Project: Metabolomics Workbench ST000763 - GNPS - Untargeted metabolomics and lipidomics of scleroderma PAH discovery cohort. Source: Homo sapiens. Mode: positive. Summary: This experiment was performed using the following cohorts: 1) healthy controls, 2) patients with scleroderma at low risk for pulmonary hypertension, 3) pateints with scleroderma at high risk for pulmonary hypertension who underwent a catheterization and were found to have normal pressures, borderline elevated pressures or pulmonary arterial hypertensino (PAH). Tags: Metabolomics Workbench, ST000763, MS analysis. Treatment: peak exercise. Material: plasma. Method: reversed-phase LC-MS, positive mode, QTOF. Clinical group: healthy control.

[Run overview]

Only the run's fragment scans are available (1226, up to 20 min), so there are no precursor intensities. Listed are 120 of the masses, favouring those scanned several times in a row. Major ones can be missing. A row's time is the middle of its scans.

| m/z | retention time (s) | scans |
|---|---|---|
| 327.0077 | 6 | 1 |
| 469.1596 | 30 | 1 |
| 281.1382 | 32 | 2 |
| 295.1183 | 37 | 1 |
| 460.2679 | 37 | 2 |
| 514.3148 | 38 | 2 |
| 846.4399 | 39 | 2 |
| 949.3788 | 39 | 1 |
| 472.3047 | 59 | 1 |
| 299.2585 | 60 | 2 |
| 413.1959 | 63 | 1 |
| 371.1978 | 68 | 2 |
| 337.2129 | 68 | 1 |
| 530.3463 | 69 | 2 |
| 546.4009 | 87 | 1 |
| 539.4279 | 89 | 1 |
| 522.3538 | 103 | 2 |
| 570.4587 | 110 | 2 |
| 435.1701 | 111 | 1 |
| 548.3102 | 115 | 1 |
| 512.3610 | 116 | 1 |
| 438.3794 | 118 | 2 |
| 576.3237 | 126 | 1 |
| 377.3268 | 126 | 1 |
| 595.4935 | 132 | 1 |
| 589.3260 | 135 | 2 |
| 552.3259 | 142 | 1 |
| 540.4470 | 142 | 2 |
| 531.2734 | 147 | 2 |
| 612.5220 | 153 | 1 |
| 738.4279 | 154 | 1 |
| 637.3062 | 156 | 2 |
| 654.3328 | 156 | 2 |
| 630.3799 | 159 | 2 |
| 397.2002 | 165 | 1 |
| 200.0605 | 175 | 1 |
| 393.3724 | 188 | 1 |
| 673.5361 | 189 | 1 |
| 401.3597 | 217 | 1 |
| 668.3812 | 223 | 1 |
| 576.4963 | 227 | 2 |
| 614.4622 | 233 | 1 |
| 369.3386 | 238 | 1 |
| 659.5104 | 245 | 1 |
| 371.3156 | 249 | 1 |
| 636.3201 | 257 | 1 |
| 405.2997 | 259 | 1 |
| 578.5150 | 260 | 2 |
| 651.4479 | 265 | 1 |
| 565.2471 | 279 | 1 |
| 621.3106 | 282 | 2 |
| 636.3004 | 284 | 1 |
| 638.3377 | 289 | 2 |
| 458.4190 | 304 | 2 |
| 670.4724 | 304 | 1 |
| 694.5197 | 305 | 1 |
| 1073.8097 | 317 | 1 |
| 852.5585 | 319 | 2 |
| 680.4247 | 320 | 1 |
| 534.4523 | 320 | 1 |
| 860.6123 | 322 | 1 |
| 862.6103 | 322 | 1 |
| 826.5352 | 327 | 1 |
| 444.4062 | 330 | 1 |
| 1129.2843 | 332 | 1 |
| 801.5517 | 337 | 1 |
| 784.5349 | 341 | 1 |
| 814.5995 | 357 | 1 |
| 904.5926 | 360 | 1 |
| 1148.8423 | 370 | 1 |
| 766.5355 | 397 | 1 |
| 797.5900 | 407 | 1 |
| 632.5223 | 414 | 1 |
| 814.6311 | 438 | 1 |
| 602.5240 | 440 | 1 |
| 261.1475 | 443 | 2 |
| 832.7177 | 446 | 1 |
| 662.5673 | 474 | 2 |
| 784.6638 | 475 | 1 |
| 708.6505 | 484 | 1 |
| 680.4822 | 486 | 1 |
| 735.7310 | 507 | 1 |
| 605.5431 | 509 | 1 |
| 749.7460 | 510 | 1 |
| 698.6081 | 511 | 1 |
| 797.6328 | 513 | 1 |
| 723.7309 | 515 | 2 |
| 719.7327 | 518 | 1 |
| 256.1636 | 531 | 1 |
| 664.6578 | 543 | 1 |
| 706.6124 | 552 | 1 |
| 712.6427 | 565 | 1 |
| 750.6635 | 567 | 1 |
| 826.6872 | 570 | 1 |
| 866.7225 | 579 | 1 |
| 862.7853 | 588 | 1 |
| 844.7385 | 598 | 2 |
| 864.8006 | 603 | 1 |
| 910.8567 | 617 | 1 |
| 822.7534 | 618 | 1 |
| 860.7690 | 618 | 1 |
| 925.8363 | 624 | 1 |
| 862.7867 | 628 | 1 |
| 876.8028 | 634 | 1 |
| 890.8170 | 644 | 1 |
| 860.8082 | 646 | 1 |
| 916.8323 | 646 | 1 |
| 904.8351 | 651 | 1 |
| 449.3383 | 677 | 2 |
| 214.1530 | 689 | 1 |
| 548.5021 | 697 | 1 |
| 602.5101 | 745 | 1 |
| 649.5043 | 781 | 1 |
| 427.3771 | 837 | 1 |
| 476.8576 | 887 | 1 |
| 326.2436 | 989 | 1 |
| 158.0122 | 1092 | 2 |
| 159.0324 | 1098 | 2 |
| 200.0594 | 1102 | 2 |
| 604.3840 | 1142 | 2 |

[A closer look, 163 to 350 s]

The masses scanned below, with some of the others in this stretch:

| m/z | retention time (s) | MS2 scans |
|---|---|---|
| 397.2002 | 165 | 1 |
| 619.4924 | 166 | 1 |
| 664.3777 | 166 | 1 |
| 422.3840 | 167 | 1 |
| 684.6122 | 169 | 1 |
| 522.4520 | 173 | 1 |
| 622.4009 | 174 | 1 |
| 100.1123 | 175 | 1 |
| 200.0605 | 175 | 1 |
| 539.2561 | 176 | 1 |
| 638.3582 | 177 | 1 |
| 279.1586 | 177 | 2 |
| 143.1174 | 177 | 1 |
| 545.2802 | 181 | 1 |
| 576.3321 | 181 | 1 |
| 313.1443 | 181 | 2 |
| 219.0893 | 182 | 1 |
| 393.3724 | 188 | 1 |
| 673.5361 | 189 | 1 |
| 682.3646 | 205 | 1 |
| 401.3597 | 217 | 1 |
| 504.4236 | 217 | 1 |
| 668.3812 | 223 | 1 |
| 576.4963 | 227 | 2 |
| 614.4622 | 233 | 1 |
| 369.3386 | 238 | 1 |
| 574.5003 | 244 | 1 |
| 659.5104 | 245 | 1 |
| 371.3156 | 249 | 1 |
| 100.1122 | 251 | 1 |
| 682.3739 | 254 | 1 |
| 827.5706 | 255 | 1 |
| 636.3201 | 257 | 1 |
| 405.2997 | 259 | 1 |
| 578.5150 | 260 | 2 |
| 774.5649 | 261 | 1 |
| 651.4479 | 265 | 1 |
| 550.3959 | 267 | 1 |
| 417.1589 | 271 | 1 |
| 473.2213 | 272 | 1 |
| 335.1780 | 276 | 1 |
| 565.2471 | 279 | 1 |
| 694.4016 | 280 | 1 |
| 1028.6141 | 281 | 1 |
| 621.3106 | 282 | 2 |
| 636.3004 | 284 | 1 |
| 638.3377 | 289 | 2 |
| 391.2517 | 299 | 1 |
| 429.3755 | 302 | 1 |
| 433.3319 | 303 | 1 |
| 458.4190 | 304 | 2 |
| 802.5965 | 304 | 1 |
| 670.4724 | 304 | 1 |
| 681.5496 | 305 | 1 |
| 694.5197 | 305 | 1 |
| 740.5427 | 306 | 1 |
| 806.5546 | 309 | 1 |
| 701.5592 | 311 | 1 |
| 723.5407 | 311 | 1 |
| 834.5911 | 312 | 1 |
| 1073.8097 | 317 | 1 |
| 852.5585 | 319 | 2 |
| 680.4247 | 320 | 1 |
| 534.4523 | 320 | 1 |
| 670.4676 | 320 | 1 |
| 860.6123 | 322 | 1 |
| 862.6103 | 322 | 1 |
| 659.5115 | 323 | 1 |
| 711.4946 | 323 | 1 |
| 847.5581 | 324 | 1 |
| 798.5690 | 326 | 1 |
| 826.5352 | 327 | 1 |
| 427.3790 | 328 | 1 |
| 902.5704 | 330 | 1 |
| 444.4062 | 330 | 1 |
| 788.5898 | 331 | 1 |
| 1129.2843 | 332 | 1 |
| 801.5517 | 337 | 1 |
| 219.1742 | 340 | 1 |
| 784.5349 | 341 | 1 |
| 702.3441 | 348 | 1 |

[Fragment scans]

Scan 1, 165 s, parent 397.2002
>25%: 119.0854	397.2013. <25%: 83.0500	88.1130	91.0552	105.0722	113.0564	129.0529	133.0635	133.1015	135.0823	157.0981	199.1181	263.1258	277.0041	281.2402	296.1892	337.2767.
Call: The ion is C24H29O5+. This scan alone may not settle the call.
Chance of each structure for C24H30O6 [M+H-H2O]+: Dimethyldibenzylidene sorbitol, Cc1ccc(C2OC3COC(c4ccc(C)c(C)c4)OC3C(C(O)CO)O2)cc1C 0.17; Cc1ccc(C)c(C2OC3COC(c4cc(C)ccc4C)OC3C(C(O)CO)O2)c1 0.06; other 0.77
Peak formulas, by exact mass: m/z 83.0500 C5H7O+; m/z 91.0552 C7H7+; m/z 119.0854 C9H11+; m/z 133.1015 C10H13+; m/z 397.2013 precursor

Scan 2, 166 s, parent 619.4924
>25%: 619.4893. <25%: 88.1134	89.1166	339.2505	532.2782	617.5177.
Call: Tentative composition C36H68NaO6+. This scan alone may not settle the call.

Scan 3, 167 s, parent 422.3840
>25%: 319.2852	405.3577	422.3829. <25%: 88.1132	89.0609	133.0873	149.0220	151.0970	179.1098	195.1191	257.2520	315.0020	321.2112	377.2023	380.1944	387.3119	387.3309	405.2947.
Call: Tentative composition C23H52NO5+. This spectrum alone may not be enough to confirm it.
Chance of each structure for C23H48O5 [M+NH4]+: 2-[2-[2-(2-pentadecoxyethoxy)ethoxy]ethoxy]ethanol, CCCCCCCCCCCCCCCOCCOCCOCCOCCO 0.26; other 0.74
Peak formulas, by exact mass: m/z 151.0970 C6H15O4+; m/z 319.2852 C18H39O4+; m/z 405.3577 C23H49O5+; m/z 422.3829 precursor

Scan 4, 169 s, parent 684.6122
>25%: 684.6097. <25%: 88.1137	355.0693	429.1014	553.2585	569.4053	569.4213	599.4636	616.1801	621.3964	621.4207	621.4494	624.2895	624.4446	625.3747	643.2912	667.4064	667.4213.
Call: Tentative composition C41H82NO6+.

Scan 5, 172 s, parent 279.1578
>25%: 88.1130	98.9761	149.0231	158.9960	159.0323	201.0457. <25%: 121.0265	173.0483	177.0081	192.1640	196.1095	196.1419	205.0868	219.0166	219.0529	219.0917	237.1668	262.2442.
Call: Reads as calcium adduct ion (CaC10H27N2O4+).

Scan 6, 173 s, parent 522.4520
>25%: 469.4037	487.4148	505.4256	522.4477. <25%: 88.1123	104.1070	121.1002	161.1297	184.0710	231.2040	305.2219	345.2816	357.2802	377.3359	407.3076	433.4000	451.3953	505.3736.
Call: Candidate ion formulas, none certain: C32H60NO4+, score 0.91. The first would be C32H56O4 as [M+NH4]+. Under C32H60NO4+: assigned product ions: 505.4256 C32H57O4+, 487.4148 C32H55O3+, 469.4037 C32H53O2+, 451.3953 C32H51O+. Losses from the precursor: NH3 to 505.4256, H2O + NH3 to 487.4148.

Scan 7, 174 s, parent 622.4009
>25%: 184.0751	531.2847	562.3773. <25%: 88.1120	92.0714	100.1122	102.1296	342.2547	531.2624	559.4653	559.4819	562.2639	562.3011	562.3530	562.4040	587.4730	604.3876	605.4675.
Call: Losses from the precursor: C2H4O2 to 562.3773. By mass alone: 100.1122 C6H14N+, 92.0714 C3H10NO2+, 88.1120 C5H14N+.

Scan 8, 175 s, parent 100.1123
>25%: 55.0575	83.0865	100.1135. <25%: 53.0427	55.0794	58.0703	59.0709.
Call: The ion is C6H14N+.

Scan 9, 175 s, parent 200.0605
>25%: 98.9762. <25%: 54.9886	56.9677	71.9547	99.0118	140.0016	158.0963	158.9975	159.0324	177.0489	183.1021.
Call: Reads as calcium adduct ion (CaC7H14NO3+).

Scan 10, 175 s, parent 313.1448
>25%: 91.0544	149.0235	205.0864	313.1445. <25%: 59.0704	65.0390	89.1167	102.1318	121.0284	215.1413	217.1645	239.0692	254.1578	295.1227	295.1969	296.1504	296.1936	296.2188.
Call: Likely Benzyl butyl phthalate, CCCCOC(=O)c1ccccc1C(=O)OCc1ccccc1 or a close isomer (C19H20O4, [M+H]+).
Chance of each structure for C19H20O4 [M+H]+: Benzyl butyl phthalate, CCCCOC(=O)c1ccccc1C(=O)OCc1ccccc1 0.45; other 0.55
Peak formulas, by exact mass: m/z 91.0544 C7H7+; m/z 149.0235 C8H5O3+; m/z 205.0864 C12H13O3+; m/z 239.0692 C15H11O3+; m/z 313.1445 precursor

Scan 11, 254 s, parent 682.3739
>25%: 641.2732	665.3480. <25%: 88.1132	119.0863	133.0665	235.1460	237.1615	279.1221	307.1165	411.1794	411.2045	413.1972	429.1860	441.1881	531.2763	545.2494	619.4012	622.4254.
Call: Losses from the precursor: NH3 to 665.3480. By mass alone: 119.0863 C9H11+, 88.1132 C5H14N+.

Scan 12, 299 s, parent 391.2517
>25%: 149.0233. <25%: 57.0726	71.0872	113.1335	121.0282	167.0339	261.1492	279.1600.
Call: Candidate ion formulas, none certain: C20H39O5S+, score 0.21.

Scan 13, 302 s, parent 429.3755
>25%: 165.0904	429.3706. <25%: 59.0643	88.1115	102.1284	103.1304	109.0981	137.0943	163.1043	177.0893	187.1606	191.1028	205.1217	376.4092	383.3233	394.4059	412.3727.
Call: Tentative composition C29H49O2+. This scan alone may not settle the call.
Peak formulas, by exact mass: m/z 165.0904 C10H13O2+; m/z 205.1217 C13H17O2+; m/z 429.3706 precursor

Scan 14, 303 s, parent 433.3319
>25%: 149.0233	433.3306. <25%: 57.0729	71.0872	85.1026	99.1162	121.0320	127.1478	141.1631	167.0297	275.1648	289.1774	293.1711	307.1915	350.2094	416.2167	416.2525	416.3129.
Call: Ion C27H45O4+, likely [M+H]+ of C27H44O4; structure open. This scan alone may not settle the call.
Chance of each structure for C27H44O4 [M+H]+: CC(CCCOC(=O)c1ccccc1C(=O)OCCC(C)CC(C)(C)C)CC(C)(C)C (in silico) 0.07; CCCOC(=O)CCC(C)C1CCC2C3CCC4CC(=O)CCC4(C)C3CC(O)C12C 0.04; CC(C)CCCCCCCOC(=O)c1ccccc1C(=O)OCCCCCCC(C)C 0.03; other 0.86
Peak formulas, by exact mass: m/z 99.1162 C7H15+; m/z 127.1478 C9H19+; m/z 141.1631 C10H21+; m/z 149.0233 C8H5O3+; m/z 275.1648 C17H23O3+; m/z 307.1915 C18H27O4+; m/z 433.3306 precursor

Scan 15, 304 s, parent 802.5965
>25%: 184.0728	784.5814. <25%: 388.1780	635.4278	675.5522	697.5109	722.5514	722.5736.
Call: Ion C44H85NO9P+, likely [M+H]+ of C44H84NO9P; structure open.
Peak formulas, by exact mass: m/z 184.0728 C5H15NO4P+; m/z 784.5814 C44H83NO8P+

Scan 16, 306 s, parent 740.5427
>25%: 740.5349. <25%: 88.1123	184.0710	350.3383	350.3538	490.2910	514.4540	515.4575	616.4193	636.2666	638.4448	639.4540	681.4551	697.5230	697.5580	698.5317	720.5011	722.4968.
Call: Losses from the precursor: C2H2O to 698.5317. By mass alone: 88.1123 C5H14N+.

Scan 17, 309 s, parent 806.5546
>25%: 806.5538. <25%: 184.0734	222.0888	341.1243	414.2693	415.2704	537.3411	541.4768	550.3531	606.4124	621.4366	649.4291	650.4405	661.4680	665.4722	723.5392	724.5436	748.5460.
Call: Tentative composition C42H81NO11P+.
Peak formulas, by exact mass: m/z 184.0734 C5H15NO4P+; m/z 222.0888 C8H17NO4P+; m/z 341.1243 C16H21O8+; m/z 415.2704 C22H39O7+; m/z 541.4768 C33H66O3P+; m/z 550.3531 C27H53NO8P+; m/z 606.4124 C31H61NO8P+; m/z 650.4405 C33H65NO9P+; m/z 665.4722 C35H70O9P+; m/z 748.5460 C40H79NO9P+; m/z 806.5538 precursor

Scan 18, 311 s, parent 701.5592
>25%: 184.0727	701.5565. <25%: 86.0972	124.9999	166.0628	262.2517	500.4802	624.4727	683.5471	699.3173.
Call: Lipid: SM 34:2;O2 (C39H77N2O6P, [M+H]+).
Peak formulas, by exact mass: m/z 124.9999 C2H6O4P+; m/z 184.0727 C5H15NO4P+; m/z 683.5471 C39H76N2O5P+; m/z 701.5565 precursor

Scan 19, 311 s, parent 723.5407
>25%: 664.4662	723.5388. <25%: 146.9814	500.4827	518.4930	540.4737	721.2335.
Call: Comes out with scan 18, and the two masses fit one molecule, C39H77N2O6P, as [M+H]+ there and [M+Na]+ here. A weak lead: SM 34:2;O2, C39H77N2O6P, [M+Na]+.
Peak formulas, by exact mass: m/z 540.4737 C34H63NNaO2+; m/z 664.4662 C36H68NNaO6P+; m/z 723.5388 precursor

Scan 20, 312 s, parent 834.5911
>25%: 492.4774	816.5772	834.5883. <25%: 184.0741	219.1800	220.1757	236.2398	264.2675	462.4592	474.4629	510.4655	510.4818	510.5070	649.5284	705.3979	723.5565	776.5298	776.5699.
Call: The ion is C44H84NO13+.

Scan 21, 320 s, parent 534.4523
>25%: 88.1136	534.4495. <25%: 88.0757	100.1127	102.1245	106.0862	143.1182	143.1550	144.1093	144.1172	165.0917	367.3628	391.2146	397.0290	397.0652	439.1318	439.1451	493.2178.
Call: By mass alone: 143.1550 C8H19N2+, 106.0862 C4H12NO2+.

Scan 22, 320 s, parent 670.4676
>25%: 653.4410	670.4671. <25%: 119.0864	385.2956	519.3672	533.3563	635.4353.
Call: Ion C40H64NO7+, likely [M+NH4]+ of C40H60O7; structure open.
Peak formulas, by exact mass: m/z 119.0864 C9H11+; m/z 519.3672 C31H51O6+; m/z 653.4410 C40H61O7+; m/z 670.4671 precursor

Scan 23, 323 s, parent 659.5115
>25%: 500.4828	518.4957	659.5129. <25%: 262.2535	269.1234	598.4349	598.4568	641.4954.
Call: A weak lead: PE-Cer 34:2;O2, C36H71N2O6P, [M+H]+.
Peak formulas, by exact mass: m/z 262.2535 C18H32N+; m/z 500.4828 C34H62NO+; m/z 518.4957 C34H64NO2+; m/z 598.4568 C34H65NO5P+; m/z 659.5129 precursor

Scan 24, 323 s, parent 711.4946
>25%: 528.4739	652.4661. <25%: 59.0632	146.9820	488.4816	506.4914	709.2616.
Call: Tentative composition C42H67N2O7+. Another ion of the same compound would help confirm this.
Peak formulas, by exact mass: m/z 652.4661 C41H64O6+•

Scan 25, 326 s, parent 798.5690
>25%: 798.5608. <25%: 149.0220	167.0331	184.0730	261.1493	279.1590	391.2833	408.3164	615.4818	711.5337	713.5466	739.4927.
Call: Likely the lipid PC 36:4;O (C44H80NO9P, [M+H]+).
Peak formulas, by exact mass: m/z 167.0331 C8H7O4+; m/z 184.0730 C5H15NO4P+; m/z 279.1590 C16H23O4+; m/z 391.2833 C24H39O4+; m/z 713.5466 C41H78O7P+; m/z 739.4927 C41H72O9P+; m/z 798.5608 precursor

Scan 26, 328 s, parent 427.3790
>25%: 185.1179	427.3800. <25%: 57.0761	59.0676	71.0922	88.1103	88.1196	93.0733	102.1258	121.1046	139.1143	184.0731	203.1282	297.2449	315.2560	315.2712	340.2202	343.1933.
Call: Ion C26H51O4+, likely [M+H]+ of C26H50O4; structure open. Class: Fatty Acyls. This scan alone may not settle the call.
Peak formulas, by exact mass: m/z 185.1179 C10H17O3+; m/z 203.1282 C10H19O4+; m/z 427.3800 precursor

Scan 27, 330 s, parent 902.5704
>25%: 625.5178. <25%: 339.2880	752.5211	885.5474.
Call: Ion C47H85NO13P+, likely [M+NH4]+ of C47H81O13P; structure open. Class: Glycerophospholipids.
Peak formulas, by exact mass: m/z 339.2880 C21H39O3+; m/z 885.5474 C47H82O13P+

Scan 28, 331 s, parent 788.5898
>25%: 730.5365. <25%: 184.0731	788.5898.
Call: Tentative composition C42H83N3O8P+.
Chance of each structure for C42H82N3O8P [M+H]+: CCCCCCCCCCCCCCCC(=O)OCC(COP(=O)([O-])OCC[N+](C)(C)C)OC(=O)CCCCCCCCCCCCC1(CCCC)N=N1 0.14; CCCCCCCCCCCCCCCCCC(=O)OCC(COP(=O)([O-])OCC[N+](C)(C)C)OC(=O)CCCCCCCCCCC1(CCCC)N=N1 0.05; CCCCCCCCCCCCCCCCCC(=O)OCC(COP(=O)([O-])OCC[N+](C)(C)C)OC(=O)CCCCC1(CCCCCCCCCC)N=N1 0.03; other 0.78
Peak formulas, by exact mass: m/z 184.0731 C5H15NO4P+; m/z 730.5365 C40H77NO8P+; m/z 788.5898 precursor

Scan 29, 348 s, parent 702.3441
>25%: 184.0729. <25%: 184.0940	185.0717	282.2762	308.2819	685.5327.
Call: Unassigned.

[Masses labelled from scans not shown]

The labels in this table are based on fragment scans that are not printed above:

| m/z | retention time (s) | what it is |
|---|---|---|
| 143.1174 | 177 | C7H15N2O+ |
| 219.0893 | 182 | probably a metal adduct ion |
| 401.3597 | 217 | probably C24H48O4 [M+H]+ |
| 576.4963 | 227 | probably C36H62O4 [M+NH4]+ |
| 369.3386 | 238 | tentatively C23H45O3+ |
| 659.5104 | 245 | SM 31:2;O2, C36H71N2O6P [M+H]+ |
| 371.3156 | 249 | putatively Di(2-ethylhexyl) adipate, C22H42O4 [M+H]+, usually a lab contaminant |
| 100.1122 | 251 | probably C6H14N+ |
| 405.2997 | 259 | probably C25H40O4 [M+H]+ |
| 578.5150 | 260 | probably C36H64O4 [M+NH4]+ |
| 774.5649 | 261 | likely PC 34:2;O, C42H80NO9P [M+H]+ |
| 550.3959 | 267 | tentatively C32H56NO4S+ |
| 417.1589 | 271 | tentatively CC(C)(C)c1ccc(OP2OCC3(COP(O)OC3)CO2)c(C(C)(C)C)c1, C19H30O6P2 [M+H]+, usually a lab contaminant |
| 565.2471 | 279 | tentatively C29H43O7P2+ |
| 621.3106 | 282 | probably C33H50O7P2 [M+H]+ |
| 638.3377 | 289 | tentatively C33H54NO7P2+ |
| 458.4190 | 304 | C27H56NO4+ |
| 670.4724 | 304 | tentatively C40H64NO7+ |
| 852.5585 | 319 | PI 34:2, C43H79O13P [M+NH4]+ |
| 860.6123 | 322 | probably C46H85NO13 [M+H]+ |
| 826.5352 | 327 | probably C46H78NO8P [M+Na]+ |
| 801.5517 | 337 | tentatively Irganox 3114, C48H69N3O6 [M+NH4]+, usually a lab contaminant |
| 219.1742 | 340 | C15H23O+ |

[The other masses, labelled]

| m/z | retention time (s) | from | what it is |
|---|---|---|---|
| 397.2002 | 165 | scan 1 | probably C24H29O5+ |
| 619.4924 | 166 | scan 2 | tentatively C36H68NaO6+ |
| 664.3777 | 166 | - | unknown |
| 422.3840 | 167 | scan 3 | tentatively C23H52NO5+ |
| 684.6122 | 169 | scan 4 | tentatively C41H82NO6+ |
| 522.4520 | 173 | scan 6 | unknown |
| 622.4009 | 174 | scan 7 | unknown |
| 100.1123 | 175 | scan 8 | probably C6H14N+ |
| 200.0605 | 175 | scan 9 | probably a calcium adduct ion |
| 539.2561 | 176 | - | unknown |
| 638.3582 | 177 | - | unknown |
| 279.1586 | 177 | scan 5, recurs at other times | probably a calcium adduct ion (perhaps background, or a peak's tail) |
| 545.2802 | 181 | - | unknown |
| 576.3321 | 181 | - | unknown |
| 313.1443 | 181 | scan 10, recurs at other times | likely Benzyl butyl phthalate or an isomer, C19H20O4 [M+H]+, usually a lab contaminant (perhaps background, or a peak's tail) |
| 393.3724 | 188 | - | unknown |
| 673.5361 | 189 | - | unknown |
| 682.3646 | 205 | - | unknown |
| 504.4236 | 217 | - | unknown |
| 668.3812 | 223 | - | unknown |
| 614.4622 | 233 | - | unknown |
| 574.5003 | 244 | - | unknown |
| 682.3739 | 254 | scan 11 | unknown |
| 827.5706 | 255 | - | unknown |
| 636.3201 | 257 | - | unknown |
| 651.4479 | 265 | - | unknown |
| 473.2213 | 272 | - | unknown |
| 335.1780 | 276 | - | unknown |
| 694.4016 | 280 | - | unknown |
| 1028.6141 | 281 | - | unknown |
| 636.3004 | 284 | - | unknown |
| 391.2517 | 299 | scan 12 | unknown |
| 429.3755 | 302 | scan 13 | tentatively C29H49O2+ |
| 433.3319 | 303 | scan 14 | probably C27H44O4 [M+H]+ |
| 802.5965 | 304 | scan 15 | probably C44H84NO9P [M+H]+ |
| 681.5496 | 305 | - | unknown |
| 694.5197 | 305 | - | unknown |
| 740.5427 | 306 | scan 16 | unknown |
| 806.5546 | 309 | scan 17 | tentatively C42H81NO11P+ |
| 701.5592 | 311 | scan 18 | SM 34:2;O2, C39H77N2O6P [M+H]+ |
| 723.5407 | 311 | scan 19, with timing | probably [M+Na]+ of the molecule that gives 701.5592 (SM 34:2;O2) |
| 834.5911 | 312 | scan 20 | probably C44H84NO13+ |
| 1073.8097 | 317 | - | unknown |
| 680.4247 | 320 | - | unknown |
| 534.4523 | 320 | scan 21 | unknown |
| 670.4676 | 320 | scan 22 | probably C40H60O7 [M+NH4]+ |
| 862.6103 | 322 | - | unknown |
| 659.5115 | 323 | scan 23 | tentatively PE-Cer 34:2;O2, C36H71N2O6P [M+H]+ |
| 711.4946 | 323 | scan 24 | tentatively C42H67N2O7+ |
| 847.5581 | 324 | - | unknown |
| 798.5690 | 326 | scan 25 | likely PC 36:4;O, C44H80NO9P [M+H]+ |
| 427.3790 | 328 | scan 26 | probably C26H50O4 [M+H]+ |
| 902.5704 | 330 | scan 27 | probably C47H81O13P [M+NH4]+ |
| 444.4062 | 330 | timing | probably [M+NH4]+ of the molecule that gives 427.3790 (C26H50O4) |
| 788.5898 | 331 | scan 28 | tentatively C42H83N3O8P+ |
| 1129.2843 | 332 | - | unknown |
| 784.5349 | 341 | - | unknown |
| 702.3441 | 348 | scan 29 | unknown |

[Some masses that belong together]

- At 311 s, 2 masses probably come from one molecule, SM 34:2;O2 (C39H77N2O6P): 701.5592 [M+H]+ and 723.5407 [M+Na]+.
- At 328 s, 2 masses probably come from one molecule, C26H50O4: 427.3790 [M+H]+ and 444.4062 [M+NH4]+.